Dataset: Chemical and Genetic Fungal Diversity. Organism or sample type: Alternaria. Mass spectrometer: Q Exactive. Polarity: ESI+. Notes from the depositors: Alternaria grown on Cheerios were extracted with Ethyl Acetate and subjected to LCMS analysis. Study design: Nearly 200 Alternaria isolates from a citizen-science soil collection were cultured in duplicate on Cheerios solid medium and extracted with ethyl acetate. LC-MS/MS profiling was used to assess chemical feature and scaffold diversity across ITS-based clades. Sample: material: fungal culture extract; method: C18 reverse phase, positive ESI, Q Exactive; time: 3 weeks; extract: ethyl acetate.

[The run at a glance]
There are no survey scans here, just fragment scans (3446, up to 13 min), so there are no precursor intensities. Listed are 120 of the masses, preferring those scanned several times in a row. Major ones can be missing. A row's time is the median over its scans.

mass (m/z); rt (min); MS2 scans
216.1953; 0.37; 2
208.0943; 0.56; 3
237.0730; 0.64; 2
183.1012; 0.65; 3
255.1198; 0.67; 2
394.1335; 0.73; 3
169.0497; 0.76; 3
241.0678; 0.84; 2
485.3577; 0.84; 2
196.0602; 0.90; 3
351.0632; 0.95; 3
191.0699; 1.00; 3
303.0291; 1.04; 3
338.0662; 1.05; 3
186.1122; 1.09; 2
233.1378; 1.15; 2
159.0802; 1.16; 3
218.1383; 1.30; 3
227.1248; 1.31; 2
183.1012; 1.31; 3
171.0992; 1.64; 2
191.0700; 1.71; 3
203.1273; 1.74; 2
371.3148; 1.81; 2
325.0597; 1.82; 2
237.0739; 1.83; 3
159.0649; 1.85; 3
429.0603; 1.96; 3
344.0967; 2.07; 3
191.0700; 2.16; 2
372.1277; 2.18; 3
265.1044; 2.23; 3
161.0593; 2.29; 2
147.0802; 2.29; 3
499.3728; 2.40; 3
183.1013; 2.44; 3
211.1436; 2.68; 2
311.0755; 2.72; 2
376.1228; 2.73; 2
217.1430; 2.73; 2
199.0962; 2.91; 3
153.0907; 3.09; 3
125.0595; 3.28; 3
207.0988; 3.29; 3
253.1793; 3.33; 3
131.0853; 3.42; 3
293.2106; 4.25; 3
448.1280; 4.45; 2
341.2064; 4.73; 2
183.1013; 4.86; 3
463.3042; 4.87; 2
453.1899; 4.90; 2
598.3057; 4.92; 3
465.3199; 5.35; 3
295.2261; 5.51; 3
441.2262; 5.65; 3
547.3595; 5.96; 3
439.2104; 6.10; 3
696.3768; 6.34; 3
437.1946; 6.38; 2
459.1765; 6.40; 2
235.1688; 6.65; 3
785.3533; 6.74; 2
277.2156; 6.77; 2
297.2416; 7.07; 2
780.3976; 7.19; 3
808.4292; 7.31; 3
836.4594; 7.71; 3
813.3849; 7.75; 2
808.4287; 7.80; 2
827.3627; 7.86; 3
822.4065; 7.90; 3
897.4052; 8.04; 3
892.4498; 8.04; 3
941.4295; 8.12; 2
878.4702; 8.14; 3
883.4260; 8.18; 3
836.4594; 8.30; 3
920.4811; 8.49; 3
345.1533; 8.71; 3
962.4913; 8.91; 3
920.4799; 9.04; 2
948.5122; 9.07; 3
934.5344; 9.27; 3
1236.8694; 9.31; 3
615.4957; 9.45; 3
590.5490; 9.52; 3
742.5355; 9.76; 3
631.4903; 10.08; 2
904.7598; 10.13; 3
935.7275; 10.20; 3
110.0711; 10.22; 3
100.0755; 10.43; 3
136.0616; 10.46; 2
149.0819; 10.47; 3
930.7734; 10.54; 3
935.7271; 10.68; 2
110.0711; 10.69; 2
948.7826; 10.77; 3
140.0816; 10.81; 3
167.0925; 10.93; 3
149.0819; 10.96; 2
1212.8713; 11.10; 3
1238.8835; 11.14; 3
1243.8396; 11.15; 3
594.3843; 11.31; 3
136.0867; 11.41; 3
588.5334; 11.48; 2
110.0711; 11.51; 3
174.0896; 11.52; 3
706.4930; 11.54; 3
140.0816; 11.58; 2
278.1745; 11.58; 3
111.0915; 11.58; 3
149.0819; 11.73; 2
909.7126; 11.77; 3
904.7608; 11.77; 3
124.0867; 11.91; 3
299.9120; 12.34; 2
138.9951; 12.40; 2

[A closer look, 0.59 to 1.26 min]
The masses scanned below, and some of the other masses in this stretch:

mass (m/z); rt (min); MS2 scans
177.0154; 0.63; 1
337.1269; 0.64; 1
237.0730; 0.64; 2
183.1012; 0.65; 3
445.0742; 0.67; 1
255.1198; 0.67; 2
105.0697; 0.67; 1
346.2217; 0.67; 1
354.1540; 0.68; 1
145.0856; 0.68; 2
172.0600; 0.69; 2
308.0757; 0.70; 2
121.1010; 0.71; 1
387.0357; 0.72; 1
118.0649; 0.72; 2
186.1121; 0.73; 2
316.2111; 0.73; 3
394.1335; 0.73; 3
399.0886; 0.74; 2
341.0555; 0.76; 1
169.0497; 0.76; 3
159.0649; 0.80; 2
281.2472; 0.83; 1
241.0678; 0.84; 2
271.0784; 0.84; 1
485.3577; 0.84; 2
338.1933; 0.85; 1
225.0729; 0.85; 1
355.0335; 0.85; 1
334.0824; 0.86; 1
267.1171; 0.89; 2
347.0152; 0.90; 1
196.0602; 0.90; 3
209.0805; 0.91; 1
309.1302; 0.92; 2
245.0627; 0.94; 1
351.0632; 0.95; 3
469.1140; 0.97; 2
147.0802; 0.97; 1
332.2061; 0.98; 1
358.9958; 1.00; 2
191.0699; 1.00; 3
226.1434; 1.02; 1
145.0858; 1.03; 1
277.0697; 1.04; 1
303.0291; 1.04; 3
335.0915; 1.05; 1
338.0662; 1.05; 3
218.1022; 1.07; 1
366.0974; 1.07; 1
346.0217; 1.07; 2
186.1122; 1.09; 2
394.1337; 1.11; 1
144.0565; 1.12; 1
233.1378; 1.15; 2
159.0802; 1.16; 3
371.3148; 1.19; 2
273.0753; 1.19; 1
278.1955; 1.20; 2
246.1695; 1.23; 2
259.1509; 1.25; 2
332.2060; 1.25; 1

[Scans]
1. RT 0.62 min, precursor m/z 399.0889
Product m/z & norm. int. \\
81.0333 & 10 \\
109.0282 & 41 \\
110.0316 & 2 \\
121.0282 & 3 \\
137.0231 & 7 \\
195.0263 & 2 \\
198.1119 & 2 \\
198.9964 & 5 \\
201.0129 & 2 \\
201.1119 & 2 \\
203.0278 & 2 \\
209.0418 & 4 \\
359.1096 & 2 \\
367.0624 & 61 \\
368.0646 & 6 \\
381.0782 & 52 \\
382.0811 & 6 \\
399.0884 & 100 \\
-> Likely formula C15H20O11 ([M+Na]+, ion C15H20NaO11+). This ion alone may not settle the call. (p = 0.90)

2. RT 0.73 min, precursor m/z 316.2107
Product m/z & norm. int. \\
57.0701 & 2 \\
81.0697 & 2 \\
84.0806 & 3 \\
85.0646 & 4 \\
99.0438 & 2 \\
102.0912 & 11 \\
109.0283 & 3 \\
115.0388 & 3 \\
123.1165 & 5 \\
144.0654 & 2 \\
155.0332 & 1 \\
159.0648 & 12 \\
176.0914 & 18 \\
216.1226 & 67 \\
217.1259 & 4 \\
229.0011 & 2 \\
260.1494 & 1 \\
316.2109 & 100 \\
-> [M+H]+ of C16H29NO5; best candidate, uncertain: COC(=O)CCC(=O)OCCN1C(C)(C)CC(O)CC1(C)C. (p = 0.65).
Possible structures for C16H29NO5 [M+H]+ (probability):
- COC(=O)CCC(=O)OCCN1C(C)(C)CC(O)CC1(C)C (0.65)
- C=C(CC(=O)OC)OOCCN1C(C)(C)CC(O)CC1(C)C (0.06)
- COC(=O)CCC(=O)OCCN1C(C)(C)CCC(O)C1(C)C (0.03)
- none of these (0.26)

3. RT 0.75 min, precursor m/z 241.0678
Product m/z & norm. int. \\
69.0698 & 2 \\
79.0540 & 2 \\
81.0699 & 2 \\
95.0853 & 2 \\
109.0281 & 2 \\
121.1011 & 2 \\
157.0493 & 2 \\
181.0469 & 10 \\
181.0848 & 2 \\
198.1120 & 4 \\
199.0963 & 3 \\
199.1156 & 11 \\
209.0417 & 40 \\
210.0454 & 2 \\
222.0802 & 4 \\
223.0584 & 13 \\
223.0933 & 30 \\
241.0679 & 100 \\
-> Precursor loses H2O to 223.0584, CH4O to 209.0417, C2H4O2 to 181.0469. Likely formula C9H14O6 ([M+Na]+, ion C9H14NaO6+).

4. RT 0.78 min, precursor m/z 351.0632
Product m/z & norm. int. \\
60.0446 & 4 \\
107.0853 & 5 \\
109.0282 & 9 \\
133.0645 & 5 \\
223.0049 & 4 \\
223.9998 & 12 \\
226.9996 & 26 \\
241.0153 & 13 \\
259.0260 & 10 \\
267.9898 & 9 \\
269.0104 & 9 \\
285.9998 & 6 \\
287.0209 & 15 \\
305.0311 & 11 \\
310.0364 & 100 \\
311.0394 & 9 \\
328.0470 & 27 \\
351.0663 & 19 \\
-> Likely iron adduct ion: FeC14H19N2O5+. (p = 0.74)

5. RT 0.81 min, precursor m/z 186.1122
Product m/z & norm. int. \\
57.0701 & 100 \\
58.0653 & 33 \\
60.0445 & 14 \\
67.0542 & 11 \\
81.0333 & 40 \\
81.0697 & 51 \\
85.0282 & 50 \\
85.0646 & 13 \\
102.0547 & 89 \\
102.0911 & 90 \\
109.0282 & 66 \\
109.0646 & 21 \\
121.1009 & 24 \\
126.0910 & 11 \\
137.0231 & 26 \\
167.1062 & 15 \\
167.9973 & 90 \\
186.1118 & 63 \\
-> Precursor loses C2H4O2 to 126.0910, C5H7NO3 to 57.0701. Likely formula C9H15NO3 ([M+H]+, ion C9H16NO3+). (p = 0.78)

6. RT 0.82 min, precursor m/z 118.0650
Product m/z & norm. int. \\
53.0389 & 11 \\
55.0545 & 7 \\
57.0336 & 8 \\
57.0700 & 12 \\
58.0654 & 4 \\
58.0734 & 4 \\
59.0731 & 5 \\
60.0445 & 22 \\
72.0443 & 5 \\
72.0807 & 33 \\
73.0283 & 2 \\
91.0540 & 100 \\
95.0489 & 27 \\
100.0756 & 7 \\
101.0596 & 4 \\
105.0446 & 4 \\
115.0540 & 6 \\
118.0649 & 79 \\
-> Precursor loses HCN to 91.0540. Ion formula probably C8H8N+. (p = 0.75) Likely class: Benzene and substituted derivatives.

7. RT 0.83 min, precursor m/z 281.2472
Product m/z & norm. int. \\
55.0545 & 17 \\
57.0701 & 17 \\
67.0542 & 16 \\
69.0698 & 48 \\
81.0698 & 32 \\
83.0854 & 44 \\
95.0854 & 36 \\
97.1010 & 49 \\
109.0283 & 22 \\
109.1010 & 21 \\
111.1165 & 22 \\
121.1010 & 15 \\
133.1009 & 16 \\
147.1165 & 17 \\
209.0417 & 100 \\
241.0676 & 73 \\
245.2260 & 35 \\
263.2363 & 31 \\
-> Precursor loses H2O to 263.2363, 2 H2O to 245.2260. Ion formula C18H33O2+; adduct and structure open. (p = 1.00) Likely class: Fatty Acyls.

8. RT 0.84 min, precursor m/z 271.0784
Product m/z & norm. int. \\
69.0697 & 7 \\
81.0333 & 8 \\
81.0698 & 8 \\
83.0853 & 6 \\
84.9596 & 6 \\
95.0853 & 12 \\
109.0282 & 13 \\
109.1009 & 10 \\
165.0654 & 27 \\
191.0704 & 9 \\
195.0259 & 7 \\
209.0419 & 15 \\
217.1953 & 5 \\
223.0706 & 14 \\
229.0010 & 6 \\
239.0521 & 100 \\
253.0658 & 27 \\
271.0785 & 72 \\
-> Precursor loses CH4O to 239.0521. Likely formula C10H16O7 ([M+Na]+, ion C10H16NaO7+). This scan alone may not settle the call. (p = 0.85)

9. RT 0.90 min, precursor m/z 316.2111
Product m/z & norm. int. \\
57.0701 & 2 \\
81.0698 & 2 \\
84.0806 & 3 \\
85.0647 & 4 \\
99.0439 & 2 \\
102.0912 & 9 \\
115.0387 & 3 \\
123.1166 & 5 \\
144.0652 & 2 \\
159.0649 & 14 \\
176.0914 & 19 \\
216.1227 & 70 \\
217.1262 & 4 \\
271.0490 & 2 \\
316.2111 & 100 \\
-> [M+H]+ of C16H29NO5; best candidate, uncertain: COC(=O)CCC(=O)OCCN1C(C)(C)CC(O)CC1(C)C. (p = 0.66).
Possible structures for C16H29NO5 [M+H]+ (probability):
- COC(=O)CCC(=O)OCCN1C(C)(C)CC(O)CC1(C)C (0.66)
- C=C(CC(=O)OC)OOCCN1C(C)(C)CC(O)CC1(C)C (0.06)
- COC(=O)CCC(=O)OCCN1C(C)(C)CCC(O)C1(C)C (0.03)
- none of these (0.25)

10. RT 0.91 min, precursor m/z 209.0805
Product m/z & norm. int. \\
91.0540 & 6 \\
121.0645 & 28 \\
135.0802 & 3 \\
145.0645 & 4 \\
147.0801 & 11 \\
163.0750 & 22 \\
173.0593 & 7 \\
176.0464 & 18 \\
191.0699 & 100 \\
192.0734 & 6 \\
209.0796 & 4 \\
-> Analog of 1-[4-hydroxy-3-(2-hydroxyethyl)phenyl]ethanone (CC(=O)c1ccc(O)c(CCO)c1); mass difference +27.9949, +CO. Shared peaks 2, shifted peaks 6. Likely C11H12O4, observed as [M+H]+. The formula is firmer than the structure.

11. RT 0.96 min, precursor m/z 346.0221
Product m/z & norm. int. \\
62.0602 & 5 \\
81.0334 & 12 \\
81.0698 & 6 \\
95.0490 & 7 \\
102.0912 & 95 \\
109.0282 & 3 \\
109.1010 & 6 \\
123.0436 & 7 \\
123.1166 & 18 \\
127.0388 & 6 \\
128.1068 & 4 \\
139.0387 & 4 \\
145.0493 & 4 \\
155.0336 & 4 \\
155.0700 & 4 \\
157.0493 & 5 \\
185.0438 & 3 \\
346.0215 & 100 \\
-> By mass alone: 123.1166 C9H15+, 123.0436 C7H7O2+, 102.0912 C5H12NO+, 95.0490 C6H7O+, 81.0334 C5H5O+. Formula: undetermined. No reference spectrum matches.

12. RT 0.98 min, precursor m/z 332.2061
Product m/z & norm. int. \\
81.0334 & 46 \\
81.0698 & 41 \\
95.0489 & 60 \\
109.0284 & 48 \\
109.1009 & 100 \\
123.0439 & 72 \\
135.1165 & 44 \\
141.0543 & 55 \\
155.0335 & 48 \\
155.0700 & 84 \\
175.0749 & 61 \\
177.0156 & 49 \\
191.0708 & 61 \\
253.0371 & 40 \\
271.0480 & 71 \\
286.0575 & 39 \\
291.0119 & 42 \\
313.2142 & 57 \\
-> Likely formula C16H26O6 ([M+NH4]+, ion C16H30NO6+). This scan alone may not settle the call. (p = 0.89)

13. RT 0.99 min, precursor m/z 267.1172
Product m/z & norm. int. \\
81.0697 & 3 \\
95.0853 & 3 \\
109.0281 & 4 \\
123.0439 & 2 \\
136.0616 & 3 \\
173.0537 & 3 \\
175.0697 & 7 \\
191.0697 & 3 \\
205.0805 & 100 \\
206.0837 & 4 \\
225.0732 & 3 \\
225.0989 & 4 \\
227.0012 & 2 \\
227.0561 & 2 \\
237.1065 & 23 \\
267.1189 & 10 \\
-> Precursor loses CH2O to 237.1065. Likely formula C8H16N6O3 ([M+Na]+, ion C8H16N6NaO3+). (p = 0.76).
Possible structures for C8H16N6O3 [M+Na]+ (probability):
- COCN(COC)c1nc(N)nc(NCO)n1 (0.47)
- COCNc1nc(NCO)nc(NCOC)n1 (0.10)
- COCNc1nc(N)nc(N(CO)COC)n1 (0.05)
- none of these (0.38)

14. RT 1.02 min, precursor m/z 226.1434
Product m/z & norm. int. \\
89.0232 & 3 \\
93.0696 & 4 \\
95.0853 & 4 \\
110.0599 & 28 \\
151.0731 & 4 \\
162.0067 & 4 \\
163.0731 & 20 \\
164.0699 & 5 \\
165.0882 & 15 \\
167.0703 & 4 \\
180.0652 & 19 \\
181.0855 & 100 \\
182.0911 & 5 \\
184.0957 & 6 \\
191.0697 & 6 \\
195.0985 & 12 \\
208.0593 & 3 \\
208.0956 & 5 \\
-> Precursor loses C2H7N to 181.0855. Ion formula probably C12H20NO3+. (p = 0.71)

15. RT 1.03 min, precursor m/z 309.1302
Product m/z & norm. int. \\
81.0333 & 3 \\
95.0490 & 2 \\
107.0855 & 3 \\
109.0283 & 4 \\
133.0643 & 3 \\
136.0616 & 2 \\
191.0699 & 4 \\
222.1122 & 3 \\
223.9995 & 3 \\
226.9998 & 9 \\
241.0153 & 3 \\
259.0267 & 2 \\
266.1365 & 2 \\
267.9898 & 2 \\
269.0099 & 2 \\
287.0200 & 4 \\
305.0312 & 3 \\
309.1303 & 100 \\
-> Reads as metal adduct ion. (p = 0.58)

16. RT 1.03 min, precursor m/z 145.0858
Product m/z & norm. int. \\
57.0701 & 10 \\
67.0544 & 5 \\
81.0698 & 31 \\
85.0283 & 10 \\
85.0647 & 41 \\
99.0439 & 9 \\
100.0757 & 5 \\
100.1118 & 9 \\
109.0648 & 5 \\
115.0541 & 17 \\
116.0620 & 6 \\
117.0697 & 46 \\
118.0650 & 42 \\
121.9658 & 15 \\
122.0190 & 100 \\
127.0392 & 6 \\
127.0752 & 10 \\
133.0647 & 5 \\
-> Precursor loses C2H4O2 to 85.0647, CH2O2 + H2O to 81.0698. Likely formula C7H12O3 ([M+H]+, ion C7H13O3+).

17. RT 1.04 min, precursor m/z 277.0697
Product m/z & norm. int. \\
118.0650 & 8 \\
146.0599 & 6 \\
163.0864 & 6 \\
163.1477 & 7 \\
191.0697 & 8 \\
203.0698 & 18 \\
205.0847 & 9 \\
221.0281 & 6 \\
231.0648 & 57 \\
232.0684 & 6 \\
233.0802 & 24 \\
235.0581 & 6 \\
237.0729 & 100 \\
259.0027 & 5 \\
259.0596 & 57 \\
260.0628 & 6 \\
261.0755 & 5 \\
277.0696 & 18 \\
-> Precursor loses H2O to 259.0596, CO2 to 233.0802, CH2O2 to 231.0648, C2H2O3 to 203.0698. Likely formula C14H12O6 ([M+H]+, ion C14H13O6+). (p = 0.88)

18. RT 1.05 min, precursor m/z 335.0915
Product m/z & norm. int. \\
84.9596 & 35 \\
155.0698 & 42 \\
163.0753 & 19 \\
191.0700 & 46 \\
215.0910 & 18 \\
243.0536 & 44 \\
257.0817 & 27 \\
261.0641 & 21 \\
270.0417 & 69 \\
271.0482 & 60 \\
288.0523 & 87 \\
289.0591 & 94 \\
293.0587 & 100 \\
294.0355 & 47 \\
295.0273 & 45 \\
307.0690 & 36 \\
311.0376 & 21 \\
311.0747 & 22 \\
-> Reads as metal adduct ion. (p = 0.54)

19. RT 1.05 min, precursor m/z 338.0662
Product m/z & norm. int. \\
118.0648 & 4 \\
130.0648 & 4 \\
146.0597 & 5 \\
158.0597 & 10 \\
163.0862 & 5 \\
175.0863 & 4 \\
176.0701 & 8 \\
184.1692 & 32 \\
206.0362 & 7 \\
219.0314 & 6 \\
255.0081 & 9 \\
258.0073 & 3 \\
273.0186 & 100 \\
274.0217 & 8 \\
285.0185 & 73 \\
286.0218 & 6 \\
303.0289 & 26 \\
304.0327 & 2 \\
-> Precursor loses H2O + NH3 to 303.0289. Likely formula C12H14Cl2N2O4 ([M+NH4]+, ion C12H18Cl2N3O4+). (p = 0.86). Likely class: Benzene and substituted derivatives.
Possible structures for C12H14Cl2N2O4 [M+NH4]+ (probability):
- NC(=O)c1ccc(C(O)C(CO)NC(=O)C(Cl)Cl)cc1 (0.18)
- O=CNc1ccc(C(O)C(CO)NC(=O)C(Cl)Cl)cc1 (in silico) (0.12)
- none of these (0.70)

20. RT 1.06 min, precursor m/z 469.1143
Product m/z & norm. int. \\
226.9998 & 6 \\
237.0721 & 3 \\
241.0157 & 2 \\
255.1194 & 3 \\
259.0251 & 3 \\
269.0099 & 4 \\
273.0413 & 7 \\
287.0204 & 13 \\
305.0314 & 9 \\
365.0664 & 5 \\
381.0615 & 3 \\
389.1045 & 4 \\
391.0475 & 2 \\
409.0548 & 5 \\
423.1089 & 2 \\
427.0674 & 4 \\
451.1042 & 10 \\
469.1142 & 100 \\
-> Precursor loses H2O to 451.1042, C3H6 to 427.0674, CH2O2 to 423.1089. Formula: undetermined. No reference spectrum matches.

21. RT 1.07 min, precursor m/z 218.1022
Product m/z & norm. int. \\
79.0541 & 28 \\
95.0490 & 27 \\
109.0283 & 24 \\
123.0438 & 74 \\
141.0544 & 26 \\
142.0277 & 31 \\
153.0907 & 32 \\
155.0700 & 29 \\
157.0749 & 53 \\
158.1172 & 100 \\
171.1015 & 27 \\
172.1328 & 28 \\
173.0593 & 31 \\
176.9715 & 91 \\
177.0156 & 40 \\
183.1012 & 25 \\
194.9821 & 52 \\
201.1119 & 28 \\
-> Ion formula probably C9H16NO5+.

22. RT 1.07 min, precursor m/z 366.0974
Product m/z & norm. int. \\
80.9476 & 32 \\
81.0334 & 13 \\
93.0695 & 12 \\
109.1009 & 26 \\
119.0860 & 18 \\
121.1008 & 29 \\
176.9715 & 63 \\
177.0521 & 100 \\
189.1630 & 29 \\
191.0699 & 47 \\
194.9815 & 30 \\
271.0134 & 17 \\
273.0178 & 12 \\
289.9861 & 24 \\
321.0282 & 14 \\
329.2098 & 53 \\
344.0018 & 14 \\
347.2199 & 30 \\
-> By mass alone: 121.1008 C9H13+, 109.1009 C8H13+, 93.0695 C7H9+, 81.0334 C5H5O+. Formula: undetermined. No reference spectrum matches.

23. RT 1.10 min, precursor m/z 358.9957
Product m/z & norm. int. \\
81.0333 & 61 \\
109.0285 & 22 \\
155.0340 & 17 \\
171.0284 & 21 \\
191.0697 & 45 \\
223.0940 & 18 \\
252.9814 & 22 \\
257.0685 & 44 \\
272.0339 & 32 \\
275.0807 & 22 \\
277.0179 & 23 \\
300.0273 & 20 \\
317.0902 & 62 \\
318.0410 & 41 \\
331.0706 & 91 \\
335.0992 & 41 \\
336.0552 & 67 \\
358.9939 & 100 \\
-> Elutes with scan 19, and the two masses fit one molecule, C12H14Cl2N2O4, as [M+NH4]+ there and [M+K]+ here. The ion is then C12H14Cl2KN2O4+.

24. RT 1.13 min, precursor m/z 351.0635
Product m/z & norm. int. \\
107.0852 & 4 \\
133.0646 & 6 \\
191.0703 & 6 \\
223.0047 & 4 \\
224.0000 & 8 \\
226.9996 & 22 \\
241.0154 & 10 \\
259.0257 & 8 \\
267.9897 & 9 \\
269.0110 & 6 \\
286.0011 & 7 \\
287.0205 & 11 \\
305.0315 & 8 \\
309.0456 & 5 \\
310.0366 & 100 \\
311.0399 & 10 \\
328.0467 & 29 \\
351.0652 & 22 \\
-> Likely iron adduct ion: FeC14H19N2O5+. (p = 0.74)

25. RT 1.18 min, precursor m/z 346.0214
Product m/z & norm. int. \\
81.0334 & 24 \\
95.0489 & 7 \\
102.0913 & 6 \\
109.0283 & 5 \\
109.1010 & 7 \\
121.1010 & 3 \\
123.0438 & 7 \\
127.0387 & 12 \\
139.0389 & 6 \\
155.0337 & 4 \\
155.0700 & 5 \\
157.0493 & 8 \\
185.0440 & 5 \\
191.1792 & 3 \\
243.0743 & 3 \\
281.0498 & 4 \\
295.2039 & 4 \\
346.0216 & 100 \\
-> By mass alone: 157.0493 C7H9O4+, 127.0387 C6H7O3+, 123.0438 C7H7O2+, 109.1010 C8H13+, 81.0334 C5H5O+. Formula: undetermined. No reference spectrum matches.

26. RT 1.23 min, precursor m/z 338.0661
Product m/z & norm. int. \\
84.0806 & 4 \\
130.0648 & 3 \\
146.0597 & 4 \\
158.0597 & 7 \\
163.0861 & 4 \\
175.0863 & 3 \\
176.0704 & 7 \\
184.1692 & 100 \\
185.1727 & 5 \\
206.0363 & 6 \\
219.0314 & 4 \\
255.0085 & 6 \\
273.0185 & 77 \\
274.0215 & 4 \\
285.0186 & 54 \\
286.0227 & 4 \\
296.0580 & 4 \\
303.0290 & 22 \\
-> Precursor loses H2O + NH3 to 303.0290. Likely formula C12H14Cl2N2O4 ([M+NH4]+, ion C12H18Cl2N3O4+). (p = 0.84). Likely class: Benzene and substituted derivatives.
Possible structures for C12H14Cl2N2O4 [M+NH4]+ (probability):
- NC(=O)c1ccc(C(O)C(CO)NC(=O)C(Cl)Cl)cc1 (0.18)
- O=CNc1ccc(C(O)C(CO)NC(=O)C(Cl)Cl)cc1 (in silico) (0.12)
- none of these (0.70)

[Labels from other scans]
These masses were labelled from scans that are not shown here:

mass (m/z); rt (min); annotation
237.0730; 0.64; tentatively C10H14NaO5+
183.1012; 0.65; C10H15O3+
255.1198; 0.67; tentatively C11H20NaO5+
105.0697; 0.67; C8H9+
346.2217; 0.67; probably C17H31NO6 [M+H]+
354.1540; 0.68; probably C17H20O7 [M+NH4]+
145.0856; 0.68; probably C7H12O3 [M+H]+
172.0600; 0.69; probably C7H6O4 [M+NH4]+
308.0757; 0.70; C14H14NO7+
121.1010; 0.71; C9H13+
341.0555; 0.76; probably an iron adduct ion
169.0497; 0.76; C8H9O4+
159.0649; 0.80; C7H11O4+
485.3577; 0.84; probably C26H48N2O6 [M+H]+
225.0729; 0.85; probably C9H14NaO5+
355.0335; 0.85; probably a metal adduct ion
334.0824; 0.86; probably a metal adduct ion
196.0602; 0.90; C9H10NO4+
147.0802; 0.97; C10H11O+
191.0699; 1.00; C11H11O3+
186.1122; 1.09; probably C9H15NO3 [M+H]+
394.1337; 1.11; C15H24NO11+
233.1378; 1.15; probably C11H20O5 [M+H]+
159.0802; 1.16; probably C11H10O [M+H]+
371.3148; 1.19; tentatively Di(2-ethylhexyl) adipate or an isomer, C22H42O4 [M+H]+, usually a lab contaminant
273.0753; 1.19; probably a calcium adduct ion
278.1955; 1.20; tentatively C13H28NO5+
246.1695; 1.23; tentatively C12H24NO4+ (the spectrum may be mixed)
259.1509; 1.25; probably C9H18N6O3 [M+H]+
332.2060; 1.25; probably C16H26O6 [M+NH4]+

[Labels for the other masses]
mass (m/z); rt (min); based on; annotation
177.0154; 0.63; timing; probably [M+Na]+ of the molecule that gives 172.0600 (C7H6O4)
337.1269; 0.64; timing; probably [M+H]+ of the molecule that gives 354.1540 (C17H20O7)
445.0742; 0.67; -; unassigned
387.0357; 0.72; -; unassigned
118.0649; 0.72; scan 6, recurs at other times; tentatively C8H8N+ (perhaps background, or a peak's tail)
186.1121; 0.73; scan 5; probably C9H15NO3 [M+H]+
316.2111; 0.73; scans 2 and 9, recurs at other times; tentatively COC(=O)CCC(=O)OCCN1C(C)(C)CC(O)CC1(C)C, C16H29NO5 [M+H]+, usually a lab contaminant (perhaps background, or a peak's tail)
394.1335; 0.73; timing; probably [M+NH4]+ of the molecule that gives 399.0886 (C15H20O11)
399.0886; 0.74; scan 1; probably C15H20O11 [M+Na]+
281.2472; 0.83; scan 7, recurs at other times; C18H33O2+ (perhaps background, or a peak's tail)
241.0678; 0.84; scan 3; probably C9H14O6 [M+Na]+
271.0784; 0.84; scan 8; probably C10H16O7 [M+Na]+
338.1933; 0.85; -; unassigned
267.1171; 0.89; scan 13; probably C8H16N6O3 [M+Na]+
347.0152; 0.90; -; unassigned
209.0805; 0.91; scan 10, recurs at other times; probably C11H12O4 [M+H]+ (perhaps background, or a peak's tail)
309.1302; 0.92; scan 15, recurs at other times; probably a metal adduct ion (perhaps background, or a peak's tail)
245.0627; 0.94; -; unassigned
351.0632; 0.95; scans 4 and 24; probably an iron adduct ion
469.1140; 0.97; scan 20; unassigned
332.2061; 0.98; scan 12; probably C16H26O6 [M+NH4]+
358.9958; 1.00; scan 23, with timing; probably [M+K]+ of the molecule that gives 338.0662 (C12H14Cl2N2O4)
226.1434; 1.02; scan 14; tentatively C12H20NO3+
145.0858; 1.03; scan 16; probably C7H12O3 [M+H]+
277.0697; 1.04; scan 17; probably C14H12O6 [M+H]+
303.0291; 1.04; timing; probably [M+H-H2O]+ of the molecule that gives 338.0662 (C12H14Cl2N2O4)
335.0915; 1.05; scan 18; probably a metal adduct ion
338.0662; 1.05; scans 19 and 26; probably C12H14Cl2N2O4 [M+NH4]+
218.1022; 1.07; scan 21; tentatively C9H16NO5+
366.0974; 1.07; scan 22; unassigned
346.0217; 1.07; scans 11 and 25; unassigned
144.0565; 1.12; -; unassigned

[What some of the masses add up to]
- At 0.68 min, 2 masses probably come from one molecule, C17H20O7: 354.1540 [M+NH4]+ and 337.1269 [M+H]+.
- At 0.69 min, 2 masses probably come from one molecule, C7H6O4: 172.0600 [M+NH4]+ and 177.0154 [M+Na]+.
- At 0.74 min, 2 masses probably come from one molecule, C15H20O11: 399.0886 [M+Na]+ and 394.1335 [M+NH4]+.
- At 1.05 min, 3 masses probably come from one molecule, C12H14Cl2N2O4: 338.0662 [M+NH4]+, 358.9958 [M+K]+ and 303.0291 [M+H-H2O]+.